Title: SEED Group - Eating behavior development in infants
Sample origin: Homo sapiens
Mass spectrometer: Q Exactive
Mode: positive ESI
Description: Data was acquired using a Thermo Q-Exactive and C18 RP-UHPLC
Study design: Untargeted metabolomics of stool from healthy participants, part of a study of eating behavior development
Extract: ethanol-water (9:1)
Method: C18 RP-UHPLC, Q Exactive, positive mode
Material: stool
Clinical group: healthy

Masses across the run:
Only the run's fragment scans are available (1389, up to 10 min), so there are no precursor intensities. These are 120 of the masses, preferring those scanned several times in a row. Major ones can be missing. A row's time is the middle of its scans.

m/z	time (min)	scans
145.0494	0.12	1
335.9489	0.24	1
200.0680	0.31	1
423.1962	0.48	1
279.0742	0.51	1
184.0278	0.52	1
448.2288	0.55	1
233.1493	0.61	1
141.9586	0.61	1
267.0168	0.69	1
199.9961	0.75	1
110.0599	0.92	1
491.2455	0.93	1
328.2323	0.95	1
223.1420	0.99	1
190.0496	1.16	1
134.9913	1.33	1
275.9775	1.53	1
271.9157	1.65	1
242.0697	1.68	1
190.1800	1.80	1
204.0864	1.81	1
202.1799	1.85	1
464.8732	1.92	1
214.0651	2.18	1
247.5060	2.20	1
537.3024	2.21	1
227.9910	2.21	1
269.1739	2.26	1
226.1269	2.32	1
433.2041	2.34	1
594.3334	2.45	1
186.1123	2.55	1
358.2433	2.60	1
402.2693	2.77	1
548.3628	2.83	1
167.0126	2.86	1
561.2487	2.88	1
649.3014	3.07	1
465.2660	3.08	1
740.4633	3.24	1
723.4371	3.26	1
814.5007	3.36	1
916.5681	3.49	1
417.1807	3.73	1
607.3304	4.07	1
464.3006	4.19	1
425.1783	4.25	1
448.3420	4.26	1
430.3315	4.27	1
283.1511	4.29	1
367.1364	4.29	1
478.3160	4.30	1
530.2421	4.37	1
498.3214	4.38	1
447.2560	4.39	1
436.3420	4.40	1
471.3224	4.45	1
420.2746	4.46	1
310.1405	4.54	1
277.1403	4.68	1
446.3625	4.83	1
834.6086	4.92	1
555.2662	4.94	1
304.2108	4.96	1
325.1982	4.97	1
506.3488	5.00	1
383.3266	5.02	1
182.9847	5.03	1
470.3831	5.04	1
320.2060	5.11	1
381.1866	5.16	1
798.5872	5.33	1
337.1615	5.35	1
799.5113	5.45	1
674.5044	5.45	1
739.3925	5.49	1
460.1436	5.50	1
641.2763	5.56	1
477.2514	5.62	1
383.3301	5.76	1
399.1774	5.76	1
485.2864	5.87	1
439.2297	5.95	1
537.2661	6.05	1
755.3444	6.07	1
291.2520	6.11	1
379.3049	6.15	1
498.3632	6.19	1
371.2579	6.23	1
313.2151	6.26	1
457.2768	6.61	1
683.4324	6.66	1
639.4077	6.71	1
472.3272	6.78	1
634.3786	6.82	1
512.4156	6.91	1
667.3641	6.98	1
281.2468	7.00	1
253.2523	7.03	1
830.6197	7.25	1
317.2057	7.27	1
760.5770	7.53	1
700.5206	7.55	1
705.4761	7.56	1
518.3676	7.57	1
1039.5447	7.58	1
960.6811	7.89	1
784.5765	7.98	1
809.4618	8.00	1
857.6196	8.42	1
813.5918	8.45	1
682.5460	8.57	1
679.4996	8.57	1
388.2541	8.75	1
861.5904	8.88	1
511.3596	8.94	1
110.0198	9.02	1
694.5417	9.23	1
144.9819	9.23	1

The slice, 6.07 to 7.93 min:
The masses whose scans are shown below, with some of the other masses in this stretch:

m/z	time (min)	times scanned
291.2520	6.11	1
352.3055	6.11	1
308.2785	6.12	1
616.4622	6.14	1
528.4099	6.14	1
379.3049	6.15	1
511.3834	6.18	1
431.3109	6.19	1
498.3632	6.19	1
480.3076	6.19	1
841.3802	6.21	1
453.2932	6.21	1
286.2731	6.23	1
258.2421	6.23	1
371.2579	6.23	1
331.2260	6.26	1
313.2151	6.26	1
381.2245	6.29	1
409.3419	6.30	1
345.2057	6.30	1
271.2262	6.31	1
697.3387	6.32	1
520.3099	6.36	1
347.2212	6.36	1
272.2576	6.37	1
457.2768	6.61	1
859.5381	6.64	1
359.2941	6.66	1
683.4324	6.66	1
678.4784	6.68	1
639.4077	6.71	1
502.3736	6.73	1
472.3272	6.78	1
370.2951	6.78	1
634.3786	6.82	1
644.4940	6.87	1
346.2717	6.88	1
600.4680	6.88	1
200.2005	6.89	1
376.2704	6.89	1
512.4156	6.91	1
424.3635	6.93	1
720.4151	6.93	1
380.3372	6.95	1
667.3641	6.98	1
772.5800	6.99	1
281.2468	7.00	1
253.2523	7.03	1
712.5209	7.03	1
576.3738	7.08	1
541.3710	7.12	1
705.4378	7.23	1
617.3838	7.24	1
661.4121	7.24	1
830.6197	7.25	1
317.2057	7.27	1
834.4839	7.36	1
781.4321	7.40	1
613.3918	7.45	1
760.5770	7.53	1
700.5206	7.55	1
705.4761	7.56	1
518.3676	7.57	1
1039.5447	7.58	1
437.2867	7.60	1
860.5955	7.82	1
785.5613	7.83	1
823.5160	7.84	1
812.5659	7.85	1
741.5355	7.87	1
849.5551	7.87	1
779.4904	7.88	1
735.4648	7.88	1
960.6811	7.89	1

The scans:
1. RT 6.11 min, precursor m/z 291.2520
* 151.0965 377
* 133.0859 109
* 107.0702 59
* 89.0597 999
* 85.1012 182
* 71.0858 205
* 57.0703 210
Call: [M+H]+ of C16H34O4; a weak lead is 2-[2-(2-decoxyethoxy)ethoxy]ethanol, CCCCCCCCCCOCCOCCOCCO or something close to it.
Fragment ions:
  57.0703: C4H9+
  71.0858: C5H11+
  85.1012: C6H13+
  107.0702: C4H11O3+ (loss of C12H24O)
  151.0965: C6H15O4+ (loss of C10H20)

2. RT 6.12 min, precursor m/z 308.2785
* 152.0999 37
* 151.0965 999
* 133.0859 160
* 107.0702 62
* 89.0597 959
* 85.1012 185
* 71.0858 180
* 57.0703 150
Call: Elutes with scan 1, and the two masses fit one molecule, C16H34O4, as [M+H]+ there and [M+NH4]+ here. That would make the ion C16H38NO4+.
Fragment ions:
  57.0703: C4H9+
  71.0858: C5H11+
  85.1012: C6H13+
  107.0702: C4H11O3+
  151.0965: C6H15O4+ (loss of C10H23N)
Structure candidates for C16H34O4 [M+NH4]+, most likely first:
  2-[2-(2-decoxyethoxy)ethoxy]ethanol, CCCCCCCCCCOCCOCCOCCO 0.49
  2-[2-[2-(8-methylnonoxy)ethoxy]ethoxy]ethanol, CC(C)CCCCCCCOCCOCCOCCO 0.14
  2-[2-[2-(3-methylnonoxy)ethoxy]ethoxy]ethanol, CCCCCCC(C)CCOCCOCCOCCO 0.06
  2-[2-[2-(7-methylnonoxy)ethoxy]ethoxy]ethanol, CCC(C)CCCCCCOCCOCCOCCO 0.04
  none of these 0.27

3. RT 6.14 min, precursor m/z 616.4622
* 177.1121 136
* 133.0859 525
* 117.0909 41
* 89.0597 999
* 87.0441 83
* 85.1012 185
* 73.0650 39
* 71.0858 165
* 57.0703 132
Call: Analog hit: Polidocanol | CCCCCCCCCCCCOCCOCCOCCOCCOCCOCCOCCOCCOCCO | [M+NH4]+ | delta +15.9949 | +O. Likely C30H62O11, observed as [M+NH4]+. Likely change: an extra oxygen (hydroxylated or oxidized form). The link is tentative.
Fragment ions:
  57.0703: C4H9+
  71.0858: C5H11+
  73.0650: C4H9O+
  85.1012: C6H13+
  87.0441: C4H7O2+
  89.0597: C4H9O2+
  117.0909: C6H13O2+
  177.1121: C8H17O4+

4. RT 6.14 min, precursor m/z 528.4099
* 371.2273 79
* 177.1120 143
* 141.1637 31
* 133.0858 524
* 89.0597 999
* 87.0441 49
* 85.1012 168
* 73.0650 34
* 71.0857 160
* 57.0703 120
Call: [M+NH4]+ of C26H54O9; probably CCCCCCCCCCOCCOCCOCCOCCOCCOCCOCCOCCO or a near isomer.
Fragment ions:
  57.0703: C4H9+
  71.0857: C5H11+
  85.1012: C6H13+
  87.0441: C4H7O2+
  89.0597: C4H9O2+
  177.1120: C8H17O4+
  371.2273: C16H35O9+ (loss of C10H23N)

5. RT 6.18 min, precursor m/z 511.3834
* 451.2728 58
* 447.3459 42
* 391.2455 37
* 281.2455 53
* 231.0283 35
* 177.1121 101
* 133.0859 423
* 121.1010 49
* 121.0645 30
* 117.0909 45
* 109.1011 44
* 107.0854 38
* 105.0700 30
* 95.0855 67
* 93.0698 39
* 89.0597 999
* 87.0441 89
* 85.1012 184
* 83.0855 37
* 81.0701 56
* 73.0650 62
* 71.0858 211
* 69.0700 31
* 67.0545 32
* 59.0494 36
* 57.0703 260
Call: Comes out with scan 4, and the two masses fit one molecule, C26H54O9, as [M+NH4]+ there and [M+H]+ here. So this ion is probably C26H55O9+.
Fragment ions:
  57.0703: C4H9+
  71.0858: C5H11+
  73.0650: C4H9O+
  81.0701: C6H9+
  85.1012: C6H13+
  87.0441: C4H7O2+
  89.0597: C4H9O2+
  95.0855: C7H11+
  109.1011: C8H13+
  117.0909: C6H13O2+
  121.1010: C9H13+
  177.1121: C8H17O4+
Structure candidates for C26H54O9 [M+H]+, most likely first:
  CCCCCCCCCCOCCOCCOCCOCCOCCOCCOCCOCCO 0.43
  none of these 0.57

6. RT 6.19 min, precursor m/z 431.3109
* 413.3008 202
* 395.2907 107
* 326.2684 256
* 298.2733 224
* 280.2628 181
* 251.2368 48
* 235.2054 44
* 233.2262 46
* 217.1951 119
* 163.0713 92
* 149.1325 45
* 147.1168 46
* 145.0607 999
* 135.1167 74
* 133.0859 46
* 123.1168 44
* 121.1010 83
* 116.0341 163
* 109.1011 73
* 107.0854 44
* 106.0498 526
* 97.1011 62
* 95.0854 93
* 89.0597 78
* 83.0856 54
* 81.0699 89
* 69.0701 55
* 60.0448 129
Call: Ion C22H43N2O6+, likely [M+H]+ of C22H42N2O6; structure open.
Fragment ions:
  60.0448: C2H6NO+
  69.0701: C5H9+
  81.0699: C6H9+
  83.0856: C6H11+
  95.0854: C7H11+
  97.1011: C7H13+
  106.0498: C3H8NO3+
  107.0854: C8H11+
  109.1011: C8H13+
  116.0341: C4H6NO3+
  121.1010: C9H13+
  123.1168: C9H15+
  135.1167: C10H15+
  145.0607: C5H9N2O3+
  147.1168: C11H15+
  149.1325: C11H17+
  163.0713: C5H11N2O4+
  217.1951: C16H25+
  233.2262: C17H29+ (loss of C5H14N2O6)
  235.2054: C16H27O+ (loss of C6H16N2O5)
  251.2368: C17H31O+ (loss of C5H12N2O5)
  280.2628: C18H34NO+ (loss of C4H9NO5)
  298.2733: C18H36NO2+ (loss of C4H7NO4)
  326.2684: C19H36NO3+ (loss of C3H7NO3)
  395.2907: C22H39N2O4+ (loss of 2 H2O)
  413.3008: C22H41N2O5+ (loss of H2O)

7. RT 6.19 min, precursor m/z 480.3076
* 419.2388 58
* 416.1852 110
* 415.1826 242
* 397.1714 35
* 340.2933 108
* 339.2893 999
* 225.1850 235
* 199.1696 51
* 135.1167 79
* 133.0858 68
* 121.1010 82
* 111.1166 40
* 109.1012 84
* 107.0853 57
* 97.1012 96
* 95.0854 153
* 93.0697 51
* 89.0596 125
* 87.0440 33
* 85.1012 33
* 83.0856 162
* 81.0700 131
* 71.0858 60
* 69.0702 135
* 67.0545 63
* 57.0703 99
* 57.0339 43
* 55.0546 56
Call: [M+H]+ of LPE 18:1, C23H46NO7P (rule-based lipid annotation). Double-bond position and branching are not determined.
Fragment ions:
  55.0546: C4H7+
  57.0339: C3H5O+
  57.0703: C4H9+
  67.0545: C5H7+
  69.0702: C5H9+
  71.0858: C5H11+
  81.0700: C6H9+
  83.0856: C6H11+
  89.0596: C4H9O2+
  93.0697: C7H9+
  95.0854: C7H11+
  97.1012: C7H13+
  107.0853: C8H11+
  109.1012: C8H13+
  111.1166: C8H15+
  121.1010: C9H13+
  135.1167: C10H15+
  199.1696: C12H23O2+
  225.1850: C14H25O2+
  339.2893: C21H39O3+ (loss of C2H8NO4P)

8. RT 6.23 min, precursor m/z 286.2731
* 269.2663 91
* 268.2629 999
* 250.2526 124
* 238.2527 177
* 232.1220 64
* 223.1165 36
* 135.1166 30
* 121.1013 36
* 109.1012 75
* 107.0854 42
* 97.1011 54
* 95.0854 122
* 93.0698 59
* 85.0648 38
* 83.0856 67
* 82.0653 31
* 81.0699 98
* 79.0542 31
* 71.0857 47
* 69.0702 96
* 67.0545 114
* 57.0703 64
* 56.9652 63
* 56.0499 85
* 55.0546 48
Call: Ion C17H36NO2+, likely [M+H]+ of C17H35NO2; structure open.
Fragment ions:
  55.0546: C4H7+
  56.0499: C3H6N+
  57.0703: C4H9+
  67.0545: C5H7+
  69.0702: C5H9+
  71.0857: C5H11+
  81.0699: C6H9+
  83.0856: C6H11+
  93.0698: C7H9+
  95.0854: C7H11+
  97.1011: C7H13+ (loss of C10H23NO2)
  107.0854: C8H11+
  109.1012: C8H13+
  238.2527: C16H32N+ (loss of CH4O2)
  250.2526: C17H32N+ (loss of 2 H2O)
  268.2629: C17H34NO+ (loss of H2O)

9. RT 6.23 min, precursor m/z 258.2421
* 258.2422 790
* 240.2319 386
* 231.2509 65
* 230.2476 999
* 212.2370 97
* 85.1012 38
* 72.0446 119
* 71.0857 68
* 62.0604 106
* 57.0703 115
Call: Ion C15H32NO2+, likely [M+H]+ of C15H31NO2; structure open. Likely class: Carboxylic acids and derivatives.
Fragment ions:
  57.0703: C4H9+
  62.0604: C2H8NO+ (loss of C13H24O)
  71.0857: C5H11+ (loss of C10H21NO2)
  72.0446: C3H6NO+ (loss of C12H26O)
  212.2370: C14H30N+ (loss of CH2O2)
  230.2476: C14H32NO+ (loss of CO)
  240.2319: C15H30NO+ (loss of H2O)
  258.2422: C15H32NO2+ precursor
Structure candidates for C15H31NO2 [M+H]+, most likely first:
  CCCCCCCCCCCCN(C=O)CCO (in silico) 0.20
  none of these 0.80

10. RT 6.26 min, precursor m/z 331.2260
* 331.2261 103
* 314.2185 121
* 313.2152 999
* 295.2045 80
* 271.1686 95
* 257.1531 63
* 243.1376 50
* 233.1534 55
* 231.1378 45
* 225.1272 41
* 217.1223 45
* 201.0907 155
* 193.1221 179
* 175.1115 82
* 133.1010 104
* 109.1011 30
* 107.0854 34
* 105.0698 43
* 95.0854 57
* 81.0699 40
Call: [M+H]+ of C21H30O3; a weak lead is 11-Hydroxy-THC, CCCCCc1cc(O)c2c(c1)OC(C)(C)C1CCC(CO)=CC21 or something close to it.
Fragment ions:
  95.0854: C7H11+
  105.0698: C8H9+
  175.1115: C12H15O+ (loss of C9H16O2)
  193.1221: C12H17O2+ (loss of C9H14O)
  201.0907: C13H13O2+ (loss of C8H18O)
  217.1223: C14H17O2+ (loss of C7H14O)
  231.1378: C15H19O2+ (loss of C6H12O)
  233.1534: C15H21O2+ (loss of C6H10O)
  243.1376: C16H19O2+ (loss of C5H12O)
  257.1531: C17H21O2+ (loss of C4H10O)
  271.1686: C18H23O2+ (loss of C3H8O)
  295.2045: C21H27O+ (loss of 2 H2O)
  313.2152: C21H29O2+ (loss of H2O)
  331.2261: C21H31O3+ precursor
Structure candidates for C21H30O3 [M+H]+, most likely first:
  11-Hydroxy-THC, CCCCCc1cc(O)c2c(c1)OC(C)(C)C1CCC(CO)=CC21 0.37
  7-Hydroxycannabidiol, C=C(C)C1CCC(CO)=CC1c1c(O)cc(CCCCC)cc1O 0.18
  8-Hydroxy-delta-9-THC, CCCCCc1cc(O)c2c(c1)OC(C)(C)C1CC(O)C(C)=CC21 0.11
  6beta-hydroxycannabidiol, C=C(C)C1CC(O)C(C)=CC1c1c(O)cc(CCCCC)cc1O 0.09
  CCCCCc1cc(O)c2c(c1)OC(C)(C)C1CC=C(C)C(O)C21 0.04
  none of these 0.21

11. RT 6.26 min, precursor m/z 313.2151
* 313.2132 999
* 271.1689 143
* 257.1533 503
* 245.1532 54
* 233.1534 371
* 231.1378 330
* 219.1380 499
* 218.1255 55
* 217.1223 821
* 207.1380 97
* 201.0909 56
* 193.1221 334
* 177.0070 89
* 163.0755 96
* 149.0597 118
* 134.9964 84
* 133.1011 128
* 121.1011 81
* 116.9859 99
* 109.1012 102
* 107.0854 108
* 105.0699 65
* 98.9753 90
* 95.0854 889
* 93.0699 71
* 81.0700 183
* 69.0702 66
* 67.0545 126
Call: Comes out with scan 10, and the two masses fit one molecule, C21H30O3, as [M+H]+ there and [M+H-H2O]+ here. Without that clue: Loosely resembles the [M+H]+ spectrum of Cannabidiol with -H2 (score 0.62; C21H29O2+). Ranked ion formulas (unconfirmed): C21H29O2+, score 0.53. Under C21H29O2+: assigned ions: 271.1689 C18H23O2+, 257.1533 C17H21O2+, 245.1532 C16H21O2+, 233.1534 C15H21O2+, 231.1378 C15H19O2+, 219.1380 C14H19O2+, 217.1223 C14H17O2+, 207.1380 C13H19O2+, 201.0909 C13H13O2+, 193.1221 C12H17O2+, 163.0755 C10H11O2+, 149.0597 C9H9O2+, 121.1011 C9H13+, 109.1012 C8H13+, 107.0854 C8H11+, 105.0699 C8H9+, 95.0854 C7H11+, 93.0699 C7H9+, 81.0700 C6H9+, 69.0702 C5H9+, 67.0545 C5H7+. Precursor loses C3H6 to 271.1689, C4H8 to 257.1533.

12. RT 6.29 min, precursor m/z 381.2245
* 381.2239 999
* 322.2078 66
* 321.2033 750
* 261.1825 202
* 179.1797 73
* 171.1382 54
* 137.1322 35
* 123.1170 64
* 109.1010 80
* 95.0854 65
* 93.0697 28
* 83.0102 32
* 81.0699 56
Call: Ion C19H34NaO6+, likely [M+Na]+ of C19H34O6; structure open.
Fragment ions:
  81.0699: C6H9+
  83.0102: C2H4NaO2+
  95.0854: C7H11+
  109.1010: C8H13+
  123.1170: C9H15+
  137.1322: C10H17+
  171.1382: C10H19O2+
  179.1797: C13H23+
  261.1825: C15H26NaO2+ (loss of C4H8O4)
  321.2033: C17H30NaO4+ (loss of C2H4O2)
  381.2239: C19H34NaO6+ precursor

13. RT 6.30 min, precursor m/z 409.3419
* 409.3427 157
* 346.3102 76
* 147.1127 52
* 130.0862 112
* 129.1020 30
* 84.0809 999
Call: Ion C24H45N2O3+, likely [M+H]+ of C24H44N2O3; structure open.
Fragment ions:
  84.0809: C5H10N+
  130.0862: C6H12NO2+
  147.1127: C6H15N2O2+
  346.3102: C23H40NO+ (loss of CH5NO2)
  409.3427: C24H45N2O3+ precursor

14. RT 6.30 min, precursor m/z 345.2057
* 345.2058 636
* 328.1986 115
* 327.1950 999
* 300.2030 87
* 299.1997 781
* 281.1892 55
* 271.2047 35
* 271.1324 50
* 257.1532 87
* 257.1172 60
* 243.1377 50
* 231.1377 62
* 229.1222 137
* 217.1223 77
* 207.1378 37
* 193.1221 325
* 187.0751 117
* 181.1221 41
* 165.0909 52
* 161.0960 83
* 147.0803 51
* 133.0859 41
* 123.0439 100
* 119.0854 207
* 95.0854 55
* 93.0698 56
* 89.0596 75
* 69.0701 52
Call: [M+H]+ of C21H28O4. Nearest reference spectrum 11-Nor-9-carboxy-.DELTA.9-THC, CCCCCc1cc(O)c2c(c1)OC(C)(C)C1CCC(C(=O)O)=CC21; the fit is partial, so an isomer is as likely.
Fragment ions:
  69.0701: C5H9+
  95.0854: C7H11+
  119.0854: C9H11+
  123.0439: C7H7O2+
  147.0803: C10H11O+ (loss of C11H18O3)
  161.0960: C11H13O+ (loss of C10H16O3)
  165.0909: C10H13O2+ (loss of C11H16O2)
  187.0751: C12H11O2+ (loss of C9H18O2)
  193.1221: C12H17O2+ (loss of C9H12O2)
  217.1223: C14H17O2+ (loss of C7H12O2)
  229.1222: C15H17O2+ (loss of C6H12O2)
  231.1377: C15H19O2+ (loss of C6H10O2)
  257.1172: C16H17O3+ (loss of C5H12O)
  257.1532: C17H21O2+ (loss of C4H8O2)
  299.1997: C20H27O2+ (loss of CH2O2)
  327.1950: C21H27O3+ (loss of H2O)
  345.2058: C21H29O4+ precursor

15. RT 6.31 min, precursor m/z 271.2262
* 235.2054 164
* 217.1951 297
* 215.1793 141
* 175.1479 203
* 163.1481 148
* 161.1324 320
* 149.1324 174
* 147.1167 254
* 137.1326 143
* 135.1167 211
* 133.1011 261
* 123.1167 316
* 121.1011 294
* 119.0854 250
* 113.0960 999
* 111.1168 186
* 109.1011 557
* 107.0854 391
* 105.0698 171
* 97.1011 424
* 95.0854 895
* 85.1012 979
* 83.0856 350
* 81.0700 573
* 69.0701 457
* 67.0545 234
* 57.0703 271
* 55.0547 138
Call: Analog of FA 18:1;O2; mass difference -44.0262, -C2H4O. So [M+H]+ of C16H30O3. The formula is firmer than the structure.
Fragment ions:
  55.0547: C4H7+
  57.0703: C4H9+
  67.0545: C5H7+
  69.0701: C5H9+
  81.0700: C6H9+ (loss of C10H22O3)
  83.0856: C6H11+ (loss of C10H20O3)
  85.1012: C6H13+ (loss of C10H18O3)
  95.0854: C7H11+ (loss of C9H20O3)
  97.1011: C7H13+ (loss of C9H18O3)
  107.0854: C8H11+
  109.1011: C8H13+ (loss of C8H18O3)
  113.0960: C7H13O+ (loss of C9H18O2)
  119.0854: C9H11+
  121.1011: C9H13+
  123.1167: C9H15+ (loss of C7H16O3)
  135.1167: C10H15+
  137.1326: C10H17+ (loss of C6H14O3)
  147.1167: C11H15+
  149.1324: C11H17+
  217.1951: C16H25+ (loss of 3 H2O)
  235.2054: C16H27O+ (loss of 2 H2O)

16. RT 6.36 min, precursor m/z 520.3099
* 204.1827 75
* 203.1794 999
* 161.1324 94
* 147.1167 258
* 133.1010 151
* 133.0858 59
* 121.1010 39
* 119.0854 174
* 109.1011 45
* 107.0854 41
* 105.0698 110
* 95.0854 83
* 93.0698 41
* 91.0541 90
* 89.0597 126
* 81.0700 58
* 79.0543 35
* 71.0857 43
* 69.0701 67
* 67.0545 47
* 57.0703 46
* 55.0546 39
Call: Formula C25H42O10 ([M+NH4]+), rings plus double bonds: 5. No structure assigned.
Fragment ions:
  57.0703: C4H9+
  67.0545: C5H7+
  69.0701: C5H9+
  71.0857: C5H11+
  81.0700: C6H9+
  89.0597: C4H9O2+
  91.0541: C7H7+
  93.0698: C7H9+
  95.0854: C7H11+
  105.0698: C8H9+
  107.0854: C8H11+
  109.1011: C8H13+
  119.0854: C9H11+
  147.1167: C11H15+
  161.1324: C12H17+
  203.1794: C15H23+

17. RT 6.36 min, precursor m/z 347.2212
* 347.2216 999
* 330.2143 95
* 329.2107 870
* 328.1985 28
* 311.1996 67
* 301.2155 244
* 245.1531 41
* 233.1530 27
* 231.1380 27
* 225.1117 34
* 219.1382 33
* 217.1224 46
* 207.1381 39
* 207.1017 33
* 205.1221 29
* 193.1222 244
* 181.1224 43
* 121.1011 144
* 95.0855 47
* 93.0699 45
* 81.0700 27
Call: Ion C21H31O4+, likely [M+H]+ of C21H30O4; structure open.
Fragment ions:
  93.0699: C7H9+
  95.0855: C7H11+
  121.1011: C9H13+
  181.1224: C11H17O2+ (loss of C10H14O2)
  193.1222: C12H17O2+ (loss of C9H14O2)
  207.1381: C13H19O2+ (loss of C8H12O2)
  217.1224: C14H17O2+ (loss of C7H14O2)
  245.1531: C16H21O2+ (loss of C5H10O2)
  301.2155: C20H29O2+ (loss of CH2O2)
  311.1996: C21H27O2+ (loss of 2 H2O)
  329.2107: C21H29O3+ (loss of H2O)
  347.2216: C21H31O4+ precursor
Structure candidates for C21H30O4 [M+H]+, most likely first:
  CCCCCc1cc(O)c2c(c1)OC(C)(C)C1CCC(C(=O)O)CC21 (in silico) 0.09
  CCCCCc1cc(O)c(C2C=C(C(=O)O)CCC2C(C)C)c(O)c1 (in silico) 0.03
  none of these 0.88

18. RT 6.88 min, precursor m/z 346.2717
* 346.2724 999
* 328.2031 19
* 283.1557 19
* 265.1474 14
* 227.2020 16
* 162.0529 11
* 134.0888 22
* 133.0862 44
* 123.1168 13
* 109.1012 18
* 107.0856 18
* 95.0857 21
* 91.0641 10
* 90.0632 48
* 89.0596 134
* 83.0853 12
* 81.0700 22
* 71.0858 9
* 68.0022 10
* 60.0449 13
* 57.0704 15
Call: Ion formula C20H37NNaO2+; adduct and structure open. This ion alone may not settle the call.
Fragment ions:
  57.0704: C4H9+
  60.0449: C2H6NO+
  71.0858: C5H11+
  81.0700: C6H9+
  83.0853: C6H11+
  95.0857: C7H11+
  107.0856: C8H11+
  109.1012: C8H13+
  123.1168: C9H15+
  162.0529: C7H9NNaO2+ (loss of C13H28)
  346.2724: C20H37NNaO2+ precursor

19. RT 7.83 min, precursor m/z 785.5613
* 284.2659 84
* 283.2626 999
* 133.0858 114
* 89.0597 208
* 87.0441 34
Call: [M+H]+ of C40H80O14; probably CCCCCCCCCCCCCCCC(=O)OCCOCCOCCOCCOCCOCCOCCOCCOCCOCCOCCOCCO or a near isomer.
Fragment ions:
  89.0597: C4H9O2+
  283.2626: C18H35O2+

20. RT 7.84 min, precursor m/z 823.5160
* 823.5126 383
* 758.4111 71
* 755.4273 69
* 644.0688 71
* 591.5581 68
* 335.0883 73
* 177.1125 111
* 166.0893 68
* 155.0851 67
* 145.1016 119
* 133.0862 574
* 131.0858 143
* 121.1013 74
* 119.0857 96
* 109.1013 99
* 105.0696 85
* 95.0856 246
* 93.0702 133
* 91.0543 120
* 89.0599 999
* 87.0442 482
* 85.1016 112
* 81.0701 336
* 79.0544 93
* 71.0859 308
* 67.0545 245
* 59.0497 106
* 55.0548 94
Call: Comes out with scan 19, and together they fit one molecule, C40H80O14, as [M+H]+ there and [M+K]+ here. [M+K]+ of C40H80O14; a weak lead is CCCCCCCCCCCCCCCC(=O)OCCOCCOCCOCCOCCOCCOCCOCCOCCOCCOCCOCCO or something close to it. This ion alone may not settle the call.
Fragment ions:
  55.0548: C4H7+
  59.0497: C3H7O+
  67.0545: C5H7+
  71.0859: C5H11+
  79.0544: C6H7+
  81.0701: C6H9+
  85.1016: C6H13+
  87.0442: C4H7O2+
  89.0599: C4H9O2+
  91.0543: C7H7+
  93.0702: C7H9+
  95.0856: C7H11+
  105.0696: C8H9+
  109.1013: C8H13+
  119.0857: C9H11+
  121.1013: C9H13+
  131.0858: C10H11+
  145.1016: C11H13+
  155.0851: C12H11+
  177.1125: C8H17O4+
  335.0883: C15H20KO6+
  823.5126: C40H80KO14+ precursor

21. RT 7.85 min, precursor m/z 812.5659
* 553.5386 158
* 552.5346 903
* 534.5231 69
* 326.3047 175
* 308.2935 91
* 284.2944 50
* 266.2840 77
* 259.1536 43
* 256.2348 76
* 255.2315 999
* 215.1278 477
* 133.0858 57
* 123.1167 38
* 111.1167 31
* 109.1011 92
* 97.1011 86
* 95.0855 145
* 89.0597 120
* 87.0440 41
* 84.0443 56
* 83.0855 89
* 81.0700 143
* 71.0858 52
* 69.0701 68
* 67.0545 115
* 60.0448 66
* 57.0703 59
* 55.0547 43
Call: Tentative composition C41H83NO12P+. This scan alone may not settle the call.
Fragment ions:
  55.0547: C4H7+
  57.0703: C4H9+
  60.0448: C2H6NO+
  67.0545: C5H7+
  69.0701: C5H9+
  71.0858: C5H11+
  81.0700: C6H9+
  83.0855: C6H11+
  84.0443: C4H6NO+
  87.0440: C4H7O2+
  95.0855: C7H11+
  97.1011: C7H13+
  109.1011: C8H13+
  215.1278: C11H19O4+
  255.2315: C16H31O2+
  259.1536: C13H23O5+
  266.2840: C18H36N+
  284.2944: C18H38NO+
  308.2935: C20H38NO+
  326.3047: C20H40NO2+
  534.5231: C35H68NO2+
  552.5346: C35H70NO3+

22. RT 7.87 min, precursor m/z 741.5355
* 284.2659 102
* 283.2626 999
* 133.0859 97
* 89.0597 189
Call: [M+H]+ of C38H76O13; probably CCCCCCCCCCCCCCCC(=O)OCCOCCOCCOCCOCCOCCOCCOCCOCCOCCOCCO or a near isomer.
Fragment ions:
  89.0597: C4H9O2+
  283.2626: C18H35O2+

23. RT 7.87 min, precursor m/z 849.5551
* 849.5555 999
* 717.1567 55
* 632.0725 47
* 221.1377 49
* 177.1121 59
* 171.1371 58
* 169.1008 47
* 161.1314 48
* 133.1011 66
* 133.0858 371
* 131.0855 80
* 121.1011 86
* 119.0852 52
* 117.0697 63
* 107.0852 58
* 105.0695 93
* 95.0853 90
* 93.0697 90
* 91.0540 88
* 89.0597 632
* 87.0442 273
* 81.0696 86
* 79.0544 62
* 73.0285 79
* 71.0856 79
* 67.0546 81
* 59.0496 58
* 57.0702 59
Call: [M+Na]+ of C42H82O15; a weak lead is CCCCCCCCCC(=O)OCCOCCOCCOCCOCCOCCOCCOCCOCCOCCOCCOCCOC(=O)CCCCCCC or something close to it. This ion alone may not settle the call.
Fragment ions:
  57.0702: C4H9+
  59.0496: C3H7O+
  67.0546: C5H7+
  71.0856: C5H11+
  73.0285: C3H5O2+
  79.0544: C6H7+
  81.0696: C6H9+
  87.0442: C4H7O2+
  89.0597: C4H9O2+
  91.0540: C7H7+
  93.0697: C7H9+
  95.0853: C7H11+
  105.0695: C8H9+
  107.0852: C8H11+
  117.0697: C9H9+
  119.0852: C9H11+
  121.1011: C9H13+
  131.0855: C10H11+
  161.1314: C12H17+
  169.1008: C13H13+
  171.1371: C10H19O2+
  177.1121: C8H17O4+
  221.1377: C10H21O5+
  849.5555: C42H82NaO15+ precursor

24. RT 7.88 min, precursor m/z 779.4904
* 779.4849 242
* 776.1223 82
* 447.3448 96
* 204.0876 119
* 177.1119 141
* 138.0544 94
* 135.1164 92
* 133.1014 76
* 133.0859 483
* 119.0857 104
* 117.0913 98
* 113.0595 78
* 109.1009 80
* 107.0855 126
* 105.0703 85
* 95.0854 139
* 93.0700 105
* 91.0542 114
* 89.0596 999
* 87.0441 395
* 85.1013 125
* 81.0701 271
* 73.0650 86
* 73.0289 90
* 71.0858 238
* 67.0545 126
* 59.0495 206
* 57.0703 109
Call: Appears at about the same time as scan 22, and together they fit one molecule, C38H76O13, as [M+H]+ there and [M+K]+ here. [M+K]+ of C38H76O13; a weak lead is CCCCCCCCCCCCCCCC(=O)OCCOCCOCCOCCOCCOCCOCCOCCOCCOCCOCCO or something close to it. This ion alone may not settle the call.
Fragment ions:
  57.0703: C4H9+
  59.0495: C3H7O+
  67.0545: C5H7+
  71.0858: C5H11+
  73.0289: C3H5O2+
  73.0650: C4H9O+
  81.0701: C6H9+
  85.1013: C6H13+
  87.0441: C4H7O2+
  89.0596: C4H9O2+
  91.0542: C7H7+
  93.0700: C7H9+
  95.0854: C7H11+
  105.0703: C8H9+
  107.0855: C8H11+
  109.1009: C8H13+
  113.0595: C6H9O2+
  117.0913: C6H13O2+
  119.0857: C9H11+
  135.1164: C10H15+
  177.1119: C8H17O4+
  779.4849: C38H76KO13+ precursor

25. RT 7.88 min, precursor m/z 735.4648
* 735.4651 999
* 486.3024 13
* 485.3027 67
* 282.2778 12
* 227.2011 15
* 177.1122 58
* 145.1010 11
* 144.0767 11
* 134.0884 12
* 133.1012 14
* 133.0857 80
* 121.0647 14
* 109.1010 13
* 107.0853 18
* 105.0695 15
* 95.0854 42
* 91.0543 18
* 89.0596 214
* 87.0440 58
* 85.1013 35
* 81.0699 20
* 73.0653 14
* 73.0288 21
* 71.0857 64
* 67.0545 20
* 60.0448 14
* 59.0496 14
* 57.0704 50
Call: Fragments with one fitting formula: 145.1010 C11H13+, 144.0767 C5H10N3O2+, 121.0647 C8H9O+, 109.1010 C8H13+, 107.0853 C8H11+, 105.0695 C8H9+, 95.0854 C7H11+, 91.0543 C7H7+, 89.0596 C4H9O2+, 87.0440 C4H7O2+, 85.1013 C6H13+, 81.0699 C6H9+, 73.0653 C4H9O+, 73.0288 C3H5O2+, 71.0857 C5H11+, 67.0545 C5H7+, 60.0448 C2H6NO+, 59.0496 C3H7O+, 57.0704 C4H9+. Possible markers: 89.0596 (polyethylene glycol unit).

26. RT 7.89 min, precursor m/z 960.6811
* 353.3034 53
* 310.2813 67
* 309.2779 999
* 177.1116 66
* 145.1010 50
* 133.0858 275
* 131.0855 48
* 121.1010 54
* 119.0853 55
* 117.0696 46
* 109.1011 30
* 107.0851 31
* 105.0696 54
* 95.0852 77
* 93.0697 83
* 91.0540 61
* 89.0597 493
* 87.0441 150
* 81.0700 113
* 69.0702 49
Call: Tentative composition C48H98NO17+. This ion alone may not settle the call.
Fragment ions:
  69.0702: C5H9+
  81.0700: C6H9+
  87.0441: C4H7O2+
  89.0597: C4H9O2+
  91.0540: C7H7+
  93.0697: C7H9+
  95.0852: C7H11+
  105.0696: C8H9+
  117.0696: C9H9+
  119.0853: C9H11+
  121.1010: C9H13+
  131.0855: C10H11+
  145.1010: C11H13+
  177.1116: C8H17O4+
  309.2779: C20H37O2+
  353.3034: C22H41O3+

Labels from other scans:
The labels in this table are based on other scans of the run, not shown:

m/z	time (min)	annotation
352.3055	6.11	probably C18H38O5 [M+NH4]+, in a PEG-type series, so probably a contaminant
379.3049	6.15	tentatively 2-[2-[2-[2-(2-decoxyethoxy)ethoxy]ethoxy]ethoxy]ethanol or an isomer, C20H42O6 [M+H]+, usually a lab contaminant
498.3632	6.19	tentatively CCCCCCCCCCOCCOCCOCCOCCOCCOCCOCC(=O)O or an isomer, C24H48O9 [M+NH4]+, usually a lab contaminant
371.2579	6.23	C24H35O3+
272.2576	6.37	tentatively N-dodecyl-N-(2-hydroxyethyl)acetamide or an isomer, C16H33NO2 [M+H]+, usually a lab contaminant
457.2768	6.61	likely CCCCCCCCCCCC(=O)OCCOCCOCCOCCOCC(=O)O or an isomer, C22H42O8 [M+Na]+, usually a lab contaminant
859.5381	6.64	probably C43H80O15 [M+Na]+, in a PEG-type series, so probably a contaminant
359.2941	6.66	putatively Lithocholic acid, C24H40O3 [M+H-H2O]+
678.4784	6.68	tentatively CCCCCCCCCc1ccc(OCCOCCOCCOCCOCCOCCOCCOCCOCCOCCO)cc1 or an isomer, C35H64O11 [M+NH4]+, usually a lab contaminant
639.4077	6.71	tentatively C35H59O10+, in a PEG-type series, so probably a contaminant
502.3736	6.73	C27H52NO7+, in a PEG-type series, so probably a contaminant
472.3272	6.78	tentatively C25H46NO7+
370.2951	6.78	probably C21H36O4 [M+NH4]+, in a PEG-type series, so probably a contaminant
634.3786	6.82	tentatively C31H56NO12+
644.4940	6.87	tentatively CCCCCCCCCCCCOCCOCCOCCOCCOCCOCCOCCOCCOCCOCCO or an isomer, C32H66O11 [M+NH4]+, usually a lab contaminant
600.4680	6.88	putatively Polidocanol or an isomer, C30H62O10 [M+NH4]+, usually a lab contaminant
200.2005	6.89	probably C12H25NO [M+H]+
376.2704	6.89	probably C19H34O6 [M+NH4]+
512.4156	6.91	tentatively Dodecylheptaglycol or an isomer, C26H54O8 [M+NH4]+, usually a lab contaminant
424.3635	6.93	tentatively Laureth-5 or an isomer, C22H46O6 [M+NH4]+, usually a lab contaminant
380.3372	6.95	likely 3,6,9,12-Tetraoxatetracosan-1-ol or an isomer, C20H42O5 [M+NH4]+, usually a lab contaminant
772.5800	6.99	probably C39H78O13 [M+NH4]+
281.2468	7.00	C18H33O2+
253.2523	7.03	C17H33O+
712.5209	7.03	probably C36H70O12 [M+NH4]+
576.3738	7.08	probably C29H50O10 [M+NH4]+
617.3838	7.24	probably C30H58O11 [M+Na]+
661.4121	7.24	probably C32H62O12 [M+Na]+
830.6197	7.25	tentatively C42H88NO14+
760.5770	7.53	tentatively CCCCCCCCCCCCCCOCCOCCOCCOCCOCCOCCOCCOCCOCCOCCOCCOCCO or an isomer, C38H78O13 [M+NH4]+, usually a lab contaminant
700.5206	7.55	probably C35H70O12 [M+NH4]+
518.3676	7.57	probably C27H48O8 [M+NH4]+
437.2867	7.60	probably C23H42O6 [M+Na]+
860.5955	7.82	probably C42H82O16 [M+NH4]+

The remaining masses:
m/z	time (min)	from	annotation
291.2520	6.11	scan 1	tentatively 2-[2-(2-decoxyethoxy)ethoxy]ethanol or an isomer, C16H34O4 [M+H]+, usually a lab contaminant
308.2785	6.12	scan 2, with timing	probably [M+NH4]+ of the molecule that gives 291.2520 (tentatively 2-[2-(2-decoxyethoxy)ethoxy]ethanol or an isomer), usually a lab contaminant
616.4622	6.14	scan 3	probably C30H62O11 [M+NH4]+, in a PEG-type series, so probably a contaminant
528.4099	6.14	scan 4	likely CCCCCCCCCCOCCOCCOCCOCCOCCOCCOCCOCCO or an isomer, C26H54O9 [M+NH4]+, usually a lab contaminant
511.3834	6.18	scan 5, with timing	probably [M+H]+ of the molecule that gives 528.4099 (likely CCCCCCCCCCOCCOCCOCCOCCOCCOCCOCCOCCO or an isomer), usually a lab contaminant
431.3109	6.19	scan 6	probably C22H42N2O6 [M+H]+
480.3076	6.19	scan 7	LPE 18:1, C23H46NO7P [M+H]+
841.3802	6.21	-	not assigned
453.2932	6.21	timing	probably [M+Na]+ of the molecule that gives 431.3109 (C22H42N2O6)
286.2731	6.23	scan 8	probably C17H35NO2 [M+H]+
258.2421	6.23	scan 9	probably C15H31NO2 [M+H]+
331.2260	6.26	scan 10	tentatively 11-Hydroxy-THC or an isomer, C21H30O3 [M+H]+
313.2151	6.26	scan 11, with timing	probably [M+H-H2O]+ of the molecule that gives 331.2260 (tentatively 11-Hydroxy-THC or an isomer)
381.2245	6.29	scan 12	probably C19H34O6 [M+Na]+
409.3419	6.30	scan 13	probably C24H44N2O3 [M+H]+
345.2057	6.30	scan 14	tentatively 11-Nor-9-carboxy-.DELTA.9-THC or an isomer, C21H28O4 [M+H]+
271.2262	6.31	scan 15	probably C16H30O3 [M+H]+
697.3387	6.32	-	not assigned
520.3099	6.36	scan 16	probably C25H42O10 [M+NH4]+
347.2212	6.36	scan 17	probably C21H30O4 [M+H]+
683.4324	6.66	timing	probably [M+Na]+ of the molecule that gives 678.4784 (C35H64O11), usually a lab contaminant
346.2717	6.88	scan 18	probably C20H37NNaO2+
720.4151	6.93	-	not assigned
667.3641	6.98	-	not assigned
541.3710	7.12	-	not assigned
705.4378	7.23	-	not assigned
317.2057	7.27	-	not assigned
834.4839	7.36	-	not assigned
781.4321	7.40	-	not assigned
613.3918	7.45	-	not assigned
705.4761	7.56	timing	probably [M+Na]+ of the molecule that gives 700.5206 (C35H70O12)
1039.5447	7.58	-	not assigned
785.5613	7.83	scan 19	likely CCCCCCCCCCCCCCCC(=O)OCCOCCOCCOCCOCCOCCOCCOCCOCCOCCOCCOCCO or an isomer, C40H80O14 [M+H]+, usually a lab contaminant
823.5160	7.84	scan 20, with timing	probably [M+K]+ of the molecule that gives 785.5613 (C40H80O14), usually a lab contaminant
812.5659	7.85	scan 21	tentatively C41H83NO12P+
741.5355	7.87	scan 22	likely CCCCCCCCCCCCCCCC(=O)OCCOCCOCCOCCOCCOCCOCCOCCOCCOCCOCCO or an isomer, C38H76O13 [M+H]+, usually a lab contaminant
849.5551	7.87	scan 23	tentatively CCCCCCCCCC(=O)OCCOCCOCCOCCOCCOCCOCCOCCOCCOCCOCCOCCOC(=O)CCCCCCC or an isomer, C42H82O15 [M+Na]+, usually a lab contaminant
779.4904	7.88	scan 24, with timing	probably [M+K]+ of the molecule that gives 741.5355 (C38H76O13), usually a lab contaminant
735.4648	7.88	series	likely a PEG-type polymer or detergent, one of a series with steps of C2H4O
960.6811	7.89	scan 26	tentatively C48H98NO17+

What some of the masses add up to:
- At 6.11 min, 2 masses probably come from one molecule, tentatively 2-[2-(2-decoxyethoxy)ethoxy]ethanol or an isomer (C16H34O4), usually a lab contaminant: 291.2520 [M+H]+ and 308.2785 [M+NH4]+.
- At 6.14 min, 2 masses probably come from one molecule, likely CCCCCCCCCCOCCOCCOCCOCCOCCOCCOCCOCCO or an isomer (C26H54O9), usually a lab contaminant: 528.4099 [M+NH4]+ and 511.3834 [M+H]+.
- At 6.19 min, 2 masses probably come from one molecule, C22H42N2O6: 431.3109 [M+H]+ and 453.2932 [M+Na]+.
- At 6.26 min, 2 masses probably come from one molecule, tentatively 11-Hydroxy-THC or an isomer (C21H30O3): 331.2260 [M+H]+ and 313.2151 [M+H-H2O]+.
- At 6.68 min, 2 masses probably come from one molecule, tentatively CCCCCCCCCc1ccc(OCCOCCOCCOCCOCCOCCOCCOCCOCCOCCO)cc1 or an isomer (C35H64O11), usually a lab contaminant: 678.4784 [M+NH4]+ and 683.4324 [M+Na]+.
- At 7.55 min, 2 masses probably come from one molecule, C35H70O12: 700.5206 [M+NH4]+ and 705.4761 [M+Na]+.
- At 7.83 min, 2 masses probably come from one molecule, likely CCCCCCCCCCCCCCCC(=O)OCCOCCOCCOCCOCCOCCOCCOCCOCCOCCOCCOCCO or an isomer (C40H80O14), usually a lab contaminant: 785.5613 [M+H]+ and 823.5160 [M+K]+.
- At 7.87 min, 2 masses probably come from one molecule, likely CCCCCCCCCCCCCCCC(=O)OCCOCCOCCOCCOCCOCCOCCOCCOCCOCCOCCO or an isomer (C38H76O13), usually a lab contaminant: 741.5355 [M+H]+ and 779.4904 [M+K]+.